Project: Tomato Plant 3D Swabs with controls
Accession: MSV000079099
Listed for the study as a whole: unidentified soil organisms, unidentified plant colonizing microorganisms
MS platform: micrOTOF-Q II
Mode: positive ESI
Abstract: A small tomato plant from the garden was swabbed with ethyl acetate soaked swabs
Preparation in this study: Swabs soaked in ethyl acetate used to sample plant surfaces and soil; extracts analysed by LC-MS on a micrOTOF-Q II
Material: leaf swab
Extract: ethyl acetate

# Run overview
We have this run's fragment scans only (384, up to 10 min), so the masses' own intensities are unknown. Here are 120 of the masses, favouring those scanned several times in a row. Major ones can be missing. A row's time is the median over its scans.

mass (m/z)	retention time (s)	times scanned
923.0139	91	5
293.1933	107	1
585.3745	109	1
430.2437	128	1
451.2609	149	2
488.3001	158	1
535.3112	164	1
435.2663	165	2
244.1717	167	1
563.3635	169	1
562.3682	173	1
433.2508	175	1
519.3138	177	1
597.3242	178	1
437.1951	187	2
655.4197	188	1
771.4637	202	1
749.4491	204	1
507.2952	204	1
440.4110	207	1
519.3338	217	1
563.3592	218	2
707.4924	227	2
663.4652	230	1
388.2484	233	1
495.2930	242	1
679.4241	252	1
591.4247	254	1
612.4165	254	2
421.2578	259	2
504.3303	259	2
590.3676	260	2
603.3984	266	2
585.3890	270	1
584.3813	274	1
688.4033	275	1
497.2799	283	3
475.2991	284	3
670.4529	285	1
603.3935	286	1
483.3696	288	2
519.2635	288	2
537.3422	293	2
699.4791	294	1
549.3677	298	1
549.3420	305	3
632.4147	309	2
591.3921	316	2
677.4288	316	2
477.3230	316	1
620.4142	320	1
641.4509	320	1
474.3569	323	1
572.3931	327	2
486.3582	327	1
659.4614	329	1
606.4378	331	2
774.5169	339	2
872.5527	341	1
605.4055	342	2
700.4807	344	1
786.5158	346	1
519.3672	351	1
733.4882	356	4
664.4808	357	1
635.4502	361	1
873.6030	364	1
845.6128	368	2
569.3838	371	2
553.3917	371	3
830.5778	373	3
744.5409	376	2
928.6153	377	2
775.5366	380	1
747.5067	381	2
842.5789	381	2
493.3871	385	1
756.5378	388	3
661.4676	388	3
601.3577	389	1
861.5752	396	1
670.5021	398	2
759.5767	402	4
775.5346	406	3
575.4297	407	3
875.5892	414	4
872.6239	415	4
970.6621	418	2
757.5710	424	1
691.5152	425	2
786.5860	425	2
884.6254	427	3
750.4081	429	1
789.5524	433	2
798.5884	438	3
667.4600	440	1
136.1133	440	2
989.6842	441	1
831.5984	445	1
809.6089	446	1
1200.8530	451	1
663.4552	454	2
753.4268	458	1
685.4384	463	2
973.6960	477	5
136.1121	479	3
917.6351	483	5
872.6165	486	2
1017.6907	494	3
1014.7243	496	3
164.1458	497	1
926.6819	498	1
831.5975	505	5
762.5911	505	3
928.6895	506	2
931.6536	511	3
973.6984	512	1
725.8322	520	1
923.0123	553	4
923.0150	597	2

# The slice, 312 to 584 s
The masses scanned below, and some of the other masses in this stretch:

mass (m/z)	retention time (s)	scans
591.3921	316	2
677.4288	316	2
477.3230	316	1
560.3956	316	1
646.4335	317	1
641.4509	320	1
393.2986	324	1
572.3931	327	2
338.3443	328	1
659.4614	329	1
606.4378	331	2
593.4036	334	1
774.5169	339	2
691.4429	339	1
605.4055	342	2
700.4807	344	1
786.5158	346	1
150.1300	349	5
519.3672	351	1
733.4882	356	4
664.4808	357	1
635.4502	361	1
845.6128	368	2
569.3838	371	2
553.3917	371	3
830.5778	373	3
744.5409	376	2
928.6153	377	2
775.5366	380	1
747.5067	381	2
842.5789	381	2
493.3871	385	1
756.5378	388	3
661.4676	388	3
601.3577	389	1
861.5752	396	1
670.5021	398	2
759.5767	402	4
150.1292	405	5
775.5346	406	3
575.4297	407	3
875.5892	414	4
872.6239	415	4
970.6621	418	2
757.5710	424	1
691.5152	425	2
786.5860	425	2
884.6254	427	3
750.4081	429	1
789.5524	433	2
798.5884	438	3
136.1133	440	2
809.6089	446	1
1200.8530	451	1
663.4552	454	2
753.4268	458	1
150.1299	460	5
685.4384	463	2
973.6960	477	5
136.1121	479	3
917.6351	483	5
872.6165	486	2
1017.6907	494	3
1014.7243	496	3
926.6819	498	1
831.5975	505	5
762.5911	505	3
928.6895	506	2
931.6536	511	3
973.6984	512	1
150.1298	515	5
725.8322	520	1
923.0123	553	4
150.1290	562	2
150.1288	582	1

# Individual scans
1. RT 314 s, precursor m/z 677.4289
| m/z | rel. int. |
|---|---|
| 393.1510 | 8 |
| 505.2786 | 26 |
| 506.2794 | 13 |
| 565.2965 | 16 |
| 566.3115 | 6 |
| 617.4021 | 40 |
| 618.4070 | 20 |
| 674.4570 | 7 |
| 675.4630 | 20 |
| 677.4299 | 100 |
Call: Tentative composition C36H62NaO10+. Estimated probability 0.66.
Assigned peaks: 393.1510 = C18H26NaO8+; 505.2786 = C26H42NaO8+; 565.2965 = C28H46NaO10+; 617.4021 = C34H58NaO8+ (C2H4O2 lost); 677.4299 = precursor

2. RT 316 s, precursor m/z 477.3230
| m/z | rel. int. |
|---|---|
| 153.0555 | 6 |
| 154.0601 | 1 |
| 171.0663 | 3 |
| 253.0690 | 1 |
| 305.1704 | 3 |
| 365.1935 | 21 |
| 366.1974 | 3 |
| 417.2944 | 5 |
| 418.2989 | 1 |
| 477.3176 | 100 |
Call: C26H46NaO6+; most likely C26H46O6 as [M+Na]+. No structure assigned. This scan alone may not settle the call. Estimated probability 0.79.
Assigned peaks: 153.0555 = C8H9O3+; 171.0663 = C8H11O4+; 305.1704 = C16H26NaO4+; 365.1935 = C18H30NaO6+; 477.3176 = precursor

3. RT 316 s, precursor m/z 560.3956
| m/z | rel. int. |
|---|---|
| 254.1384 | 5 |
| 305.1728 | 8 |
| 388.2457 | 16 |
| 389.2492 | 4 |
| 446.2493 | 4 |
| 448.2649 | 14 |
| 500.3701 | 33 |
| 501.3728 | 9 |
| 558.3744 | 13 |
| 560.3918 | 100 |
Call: C31H55NNaO6+; most likely C31H55NO6 as [M+Na]+. No structure assigned. Estimated probability 0.83.
Assigned peaks: 388.2457 = C21H35NNaO4+; 446.2493 = C23H37NNaO6+; 448.2649 = C23H39NNaO6+; 500.3701 = C29H51NNaO4+ (C2H4O2 lost); 560.3918 = precursor

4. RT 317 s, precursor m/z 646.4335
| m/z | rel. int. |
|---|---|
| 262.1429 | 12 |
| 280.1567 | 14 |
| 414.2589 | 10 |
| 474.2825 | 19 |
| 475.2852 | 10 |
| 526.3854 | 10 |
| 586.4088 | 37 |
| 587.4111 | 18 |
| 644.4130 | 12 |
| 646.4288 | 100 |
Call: Tentative composition C35H61NNaO8+. Estimated probability 0.69.
Assigned peaks: 280.1567 = C15H22NO4+; 474.2825 = C25H41NNaO6+; 586.4088 = C33H57NNaO6+ (C2H4O2 lost); 646.4288 = precursor

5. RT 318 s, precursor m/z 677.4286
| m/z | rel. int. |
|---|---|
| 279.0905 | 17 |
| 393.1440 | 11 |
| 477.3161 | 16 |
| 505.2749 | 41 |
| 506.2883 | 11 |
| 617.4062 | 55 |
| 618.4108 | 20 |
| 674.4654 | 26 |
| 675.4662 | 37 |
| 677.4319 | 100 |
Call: Tentative composition C36H62NaO10+. Estimated probability 0.66.
Assigned peaks: 279.0905 = C14H15O6+; 477.3161 = C26H46NaO6+; 505.2749 = C26H42NaO8+; 617.4062 = C34H58NaO8+ (C2H4O2 lost); 677.4319 = precursor

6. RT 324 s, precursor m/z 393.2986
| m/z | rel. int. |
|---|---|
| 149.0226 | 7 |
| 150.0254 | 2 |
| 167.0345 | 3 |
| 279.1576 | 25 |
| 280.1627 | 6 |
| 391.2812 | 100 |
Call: Tentative composition C24H41O4+.

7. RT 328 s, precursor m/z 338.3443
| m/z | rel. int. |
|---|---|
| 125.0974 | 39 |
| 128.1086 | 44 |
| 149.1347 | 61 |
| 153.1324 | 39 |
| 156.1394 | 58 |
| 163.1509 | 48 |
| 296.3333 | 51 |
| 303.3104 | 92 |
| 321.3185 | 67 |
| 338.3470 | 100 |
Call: Tentative composition C22H44NO+.

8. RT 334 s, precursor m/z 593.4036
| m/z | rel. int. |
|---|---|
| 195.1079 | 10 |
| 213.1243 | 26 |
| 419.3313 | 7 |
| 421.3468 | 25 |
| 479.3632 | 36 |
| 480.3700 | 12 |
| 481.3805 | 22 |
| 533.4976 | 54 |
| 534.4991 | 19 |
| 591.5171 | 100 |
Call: Tentative composition C32H58NaO8+. This scan alone may not settle the call.

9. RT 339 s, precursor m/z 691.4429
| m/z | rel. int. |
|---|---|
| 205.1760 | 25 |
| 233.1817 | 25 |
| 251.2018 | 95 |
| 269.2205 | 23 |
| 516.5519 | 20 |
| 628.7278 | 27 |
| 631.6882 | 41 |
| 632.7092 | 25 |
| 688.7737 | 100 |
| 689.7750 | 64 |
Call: Tentative composition C37H64NaO10+. This scan alone may not settle the call. Some main peaks are unassigned, so the spectrum may be mixed.

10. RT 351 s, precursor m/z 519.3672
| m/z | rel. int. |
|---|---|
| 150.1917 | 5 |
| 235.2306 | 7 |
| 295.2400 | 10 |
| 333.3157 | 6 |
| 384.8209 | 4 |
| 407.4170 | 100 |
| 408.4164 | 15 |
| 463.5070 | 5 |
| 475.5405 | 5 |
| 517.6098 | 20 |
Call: Tentative composition C29H52NaO6+. This scan alone may not settle the call.

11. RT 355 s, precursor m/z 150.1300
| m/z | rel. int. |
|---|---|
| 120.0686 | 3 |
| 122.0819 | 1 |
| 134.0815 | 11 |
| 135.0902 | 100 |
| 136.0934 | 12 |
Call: Tentative composition C10H16N+. This scan alone may not settle the call.

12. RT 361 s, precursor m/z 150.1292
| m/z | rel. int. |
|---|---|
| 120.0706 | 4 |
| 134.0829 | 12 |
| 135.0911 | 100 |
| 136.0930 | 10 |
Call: Tentative composition C10H16N+. This scan alone may not settle the call.

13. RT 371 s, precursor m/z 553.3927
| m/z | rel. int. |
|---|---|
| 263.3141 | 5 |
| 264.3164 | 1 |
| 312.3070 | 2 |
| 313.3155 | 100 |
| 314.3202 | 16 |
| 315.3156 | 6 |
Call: Tentative composition C30H58NaO5S+. This scan alone may not settle the call.

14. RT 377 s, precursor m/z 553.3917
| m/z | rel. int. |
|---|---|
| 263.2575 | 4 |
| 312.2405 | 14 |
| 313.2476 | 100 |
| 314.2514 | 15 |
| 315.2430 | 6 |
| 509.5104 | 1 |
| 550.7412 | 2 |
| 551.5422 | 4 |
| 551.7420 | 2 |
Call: Tentative composition C30H58NaO5S+. This scan alone may not settle the call.

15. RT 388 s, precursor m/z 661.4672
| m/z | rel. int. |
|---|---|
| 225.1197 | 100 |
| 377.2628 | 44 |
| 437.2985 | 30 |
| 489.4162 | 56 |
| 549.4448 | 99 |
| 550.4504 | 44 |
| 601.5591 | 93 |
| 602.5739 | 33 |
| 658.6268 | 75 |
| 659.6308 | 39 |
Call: Tentative composition C37H66NaO8+. This scan alone may not settle the call.

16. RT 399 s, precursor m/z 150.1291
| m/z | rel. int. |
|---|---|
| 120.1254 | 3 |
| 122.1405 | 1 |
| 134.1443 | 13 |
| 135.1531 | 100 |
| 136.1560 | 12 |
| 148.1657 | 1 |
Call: Tentative composition C10H16N+. This scan alone may not settle the call.

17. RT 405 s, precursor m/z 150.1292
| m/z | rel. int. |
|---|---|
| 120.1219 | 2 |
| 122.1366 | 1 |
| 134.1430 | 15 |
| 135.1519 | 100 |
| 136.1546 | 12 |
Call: Tentative composition C10H16N+. This scan alone may not settle the call.

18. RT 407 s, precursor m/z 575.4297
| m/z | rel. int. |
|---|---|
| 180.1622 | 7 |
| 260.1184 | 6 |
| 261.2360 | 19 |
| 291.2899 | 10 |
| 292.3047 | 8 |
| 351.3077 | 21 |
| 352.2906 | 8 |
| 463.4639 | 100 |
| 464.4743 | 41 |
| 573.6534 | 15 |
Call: Tentative composition C33H60NaO6+. This scan alone may not settle the call.

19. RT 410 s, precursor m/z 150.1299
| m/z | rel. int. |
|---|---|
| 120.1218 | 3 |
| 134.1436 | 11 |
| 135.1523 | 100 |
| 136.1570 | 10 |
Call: Tentative composition C10H16N+. This scan alone may not settle the call.

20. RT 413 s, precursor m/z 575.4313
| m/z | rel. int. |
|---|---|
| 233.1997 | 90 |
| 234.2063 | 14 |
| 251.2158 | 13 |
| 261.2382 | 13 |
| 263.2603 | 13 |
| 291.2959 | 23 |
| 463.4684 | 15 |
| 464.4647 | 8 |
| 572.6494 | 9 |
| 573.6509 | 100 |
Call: Tentative composition C33H60NaO6+. This scan alone may not settle the call. Some main peaks are unassigned, so the spectrum may be mixed.

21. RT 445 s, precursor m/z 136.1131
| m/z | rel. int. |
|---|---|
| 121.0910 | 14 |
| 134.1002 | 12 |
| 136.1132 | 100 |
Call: Tentative composition C9H14N+. This scan alone may not settle the call. Estimated probability 0.83.

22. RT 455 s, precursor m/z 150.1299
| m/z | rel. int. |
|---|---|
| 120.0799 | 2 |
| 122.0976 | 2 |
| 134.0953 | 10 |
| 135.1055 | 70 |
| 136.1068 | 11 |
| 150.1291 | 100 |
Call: Tentative composition C10H16N+. Estimated probability 0.90.
Assigned peaks: 134.0953 = C9H12N+ (CH4 lost); 150.1291 = precursor

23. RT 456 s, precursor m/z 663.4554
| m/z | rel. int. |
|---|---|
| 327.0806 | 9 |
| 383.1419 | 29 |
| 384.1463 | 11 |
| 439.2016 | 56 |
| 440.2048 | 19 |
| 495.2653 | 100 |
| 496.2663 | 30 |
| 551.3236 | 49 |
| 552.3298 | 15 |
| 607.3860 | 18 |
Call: Likely Tris(2,4-di-tert-butylphenyl)phosphate, CC(C)(C)c1ccc(OP(=O)(Oc2ccc(C(C)(C)C)cc2C(C)(C)C)Oc2ccc(C(C)(C)C)cc2C(C)(C)C)c(C(C)(C)C)c1 (C42H63O4P, [M+H]+). Estimated probability 0.84. Likely class: Organic phosphoric acids and derivatives.
Structure candidates for C42H63O4P [M+H]+, most likely first: Tris(2,4-di-tert-butylphenyl)phosphate, CC(C)(C)c1ccc(OP(=O)(Oc2ccc(C(C)(C)C)cc2C(C)(C)C)Oc2ccc(C(C)(C)C)cc2C(C)(C)C)c(C(C)(C)C)c1 (0.84); other (0.16)
Assigned peaks: 383.1419 = C22H24O4P+; 439.2016 = C26H32O4P+; 495.2653 = C30H40O4P+

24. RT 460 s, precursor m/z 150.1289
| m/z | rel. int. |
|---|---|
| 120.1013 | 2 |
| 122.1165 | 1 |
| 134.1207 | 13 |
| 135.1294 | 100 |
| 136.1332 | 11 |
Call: Tentative composition C10H16N+. This scan alone may not settle the call.

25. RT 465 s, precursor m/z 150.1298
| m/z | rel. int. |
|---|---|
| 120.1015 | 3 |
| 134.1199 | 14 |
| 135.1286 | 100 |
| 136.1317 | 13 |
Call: Tentative composition C10H16N+. This scan alone may not settle the call.

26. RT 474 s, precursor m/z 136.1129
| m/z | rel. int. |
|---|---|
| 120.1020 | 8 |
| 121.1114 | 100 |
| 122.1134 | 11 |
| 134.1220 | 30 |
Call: Composition C9H14N+; not identified further. This scan alone may not settle the call.

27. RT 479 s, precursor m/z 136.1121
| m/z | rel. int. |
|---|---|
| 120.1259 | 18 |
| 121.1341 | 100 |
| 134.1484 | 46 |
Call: Tentative composition C9H14N+. This scan alone may not settle the call.

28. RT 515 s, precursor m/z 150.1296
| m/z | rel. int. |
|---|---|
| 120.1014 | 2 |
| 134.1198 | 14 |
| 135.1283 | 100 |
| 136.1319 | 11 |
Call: Tentative composition C10H16N+. This scan alone may not settle the call.

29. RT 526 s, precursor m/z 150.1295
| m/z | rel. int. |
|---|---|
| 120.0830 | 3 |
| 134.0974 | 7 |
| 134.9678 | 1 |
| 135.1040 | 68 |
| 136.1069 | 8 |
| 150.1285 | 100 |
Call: Tentative composition C10H16N+. Estimated probability 0.90.
Assigned peaks: 120.0830 = C8H10N+ (C2H6 lost); 134.0974 = C9H12N+ (CH4 lost); 150.1285 = precursor

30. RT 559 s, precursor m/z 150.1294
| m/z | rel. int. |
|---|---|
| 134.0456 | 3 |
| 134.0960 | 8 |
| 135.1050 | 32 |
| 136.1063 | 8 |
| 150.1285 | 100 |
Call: Tentative composition C10H16N+. This scan alone may not settle the call. Estimated probability 0.73.
Assigned peaks: 134.0960 = C9H12N+ (CH4 lost); 150.1285 = precursor

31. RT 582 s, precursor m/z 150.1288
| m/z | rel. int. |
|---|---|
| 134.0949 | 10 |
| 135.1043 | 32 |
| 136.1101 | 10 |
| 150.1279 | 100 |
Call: Tentative composition C10H16N+. This scan alone may not settle the call. Estimated probability 0.77.

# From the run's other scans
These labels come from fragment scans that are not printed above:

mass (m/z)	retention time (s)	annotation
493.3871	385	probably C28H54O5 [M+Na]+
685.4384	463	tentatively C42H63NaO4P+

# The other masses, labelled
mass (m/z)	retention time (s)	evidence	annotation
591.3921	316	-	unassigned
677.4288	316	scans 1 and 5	tentatively C36H62NaO10+
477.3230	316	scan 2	probably C26H46O6 [M+Na]+
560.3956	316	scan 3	probably C31H55NO6 [M+Na]+
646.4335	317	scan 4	tentatively C35H61NNaO8+
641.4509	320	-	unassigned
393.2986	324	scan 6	tentatively C24H41O4+
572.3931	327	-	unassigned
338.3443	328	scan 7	tentatively C22H44NO+
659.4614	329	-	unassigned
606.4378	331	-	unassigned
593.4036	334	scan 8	tentatively C32H58NaO8+
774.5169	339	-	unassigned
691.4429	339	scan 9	tentatively C37H64NaO10+ (the spectrum may be mixed)
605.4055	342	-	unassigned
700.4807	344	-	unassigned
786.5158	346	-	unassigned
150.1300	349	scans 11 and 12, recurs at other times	tentatively C10H16N+ (perhaps background, or a peak's tail)
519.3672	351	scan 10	tentatively C29H52NaO6+
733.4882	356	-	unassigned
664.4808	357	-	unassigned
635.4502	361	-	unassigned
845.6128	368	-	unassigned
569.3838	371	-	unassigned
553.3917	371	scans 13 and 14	tentatively C30H58NaO5S+
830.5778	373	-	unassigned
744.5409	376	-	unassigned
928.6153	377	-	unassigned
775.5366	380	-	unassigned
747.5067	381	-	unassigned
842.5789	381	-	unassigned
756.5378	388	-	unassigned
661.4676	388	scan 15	tentatively C37H66NaO8+
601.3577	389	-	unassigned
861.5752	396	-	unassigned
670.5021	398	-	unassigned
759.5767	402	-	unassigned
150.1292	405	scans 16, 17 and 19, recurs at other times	tentatively C10H16N+ (perhaps background, or a peak's tail)
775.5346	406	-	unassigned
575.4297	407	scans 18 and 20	tentatively C33H60NaO6+
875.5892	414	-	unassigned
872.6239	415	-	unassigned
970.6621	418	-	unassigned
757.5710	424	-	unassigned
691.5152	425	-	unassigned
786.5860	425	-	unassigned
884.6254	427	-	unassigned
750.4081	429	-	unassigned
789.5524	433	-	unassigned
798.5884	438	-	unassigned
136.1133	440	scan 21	tentatively C9H14N+
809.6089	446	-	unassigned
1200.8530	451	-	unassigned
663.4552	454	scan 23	likely Tris(2,4-di-tert-butylphenyl)phosphate, C42H63O4P [M+H]+, usually a lab contaminant
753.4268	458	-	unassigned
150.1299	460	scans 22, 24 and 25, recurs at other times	tentatively C10H16N+ (perhaps background, or a peak's tail)
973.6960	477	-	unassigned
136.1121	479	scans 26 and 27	probably C9H14N+
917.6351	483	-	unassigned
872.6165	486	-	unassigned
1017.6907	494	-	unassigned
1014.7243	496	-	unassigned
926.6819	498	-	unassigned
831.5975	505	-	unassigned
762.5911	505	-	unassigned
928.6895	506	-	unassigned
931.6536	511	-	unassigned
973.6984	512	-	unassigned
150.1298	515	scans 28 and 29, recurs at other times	tentatively C10H16N+ (perhaps background, or a peak's tail)
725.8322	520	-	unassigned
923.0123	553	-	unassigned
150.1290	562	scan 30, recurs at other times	tentatively C10H16N+ (perhaps background, or a peak's tail)
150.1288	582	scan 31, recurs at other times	tentatively C10H16N+ (perhaps background, or a peak's tail)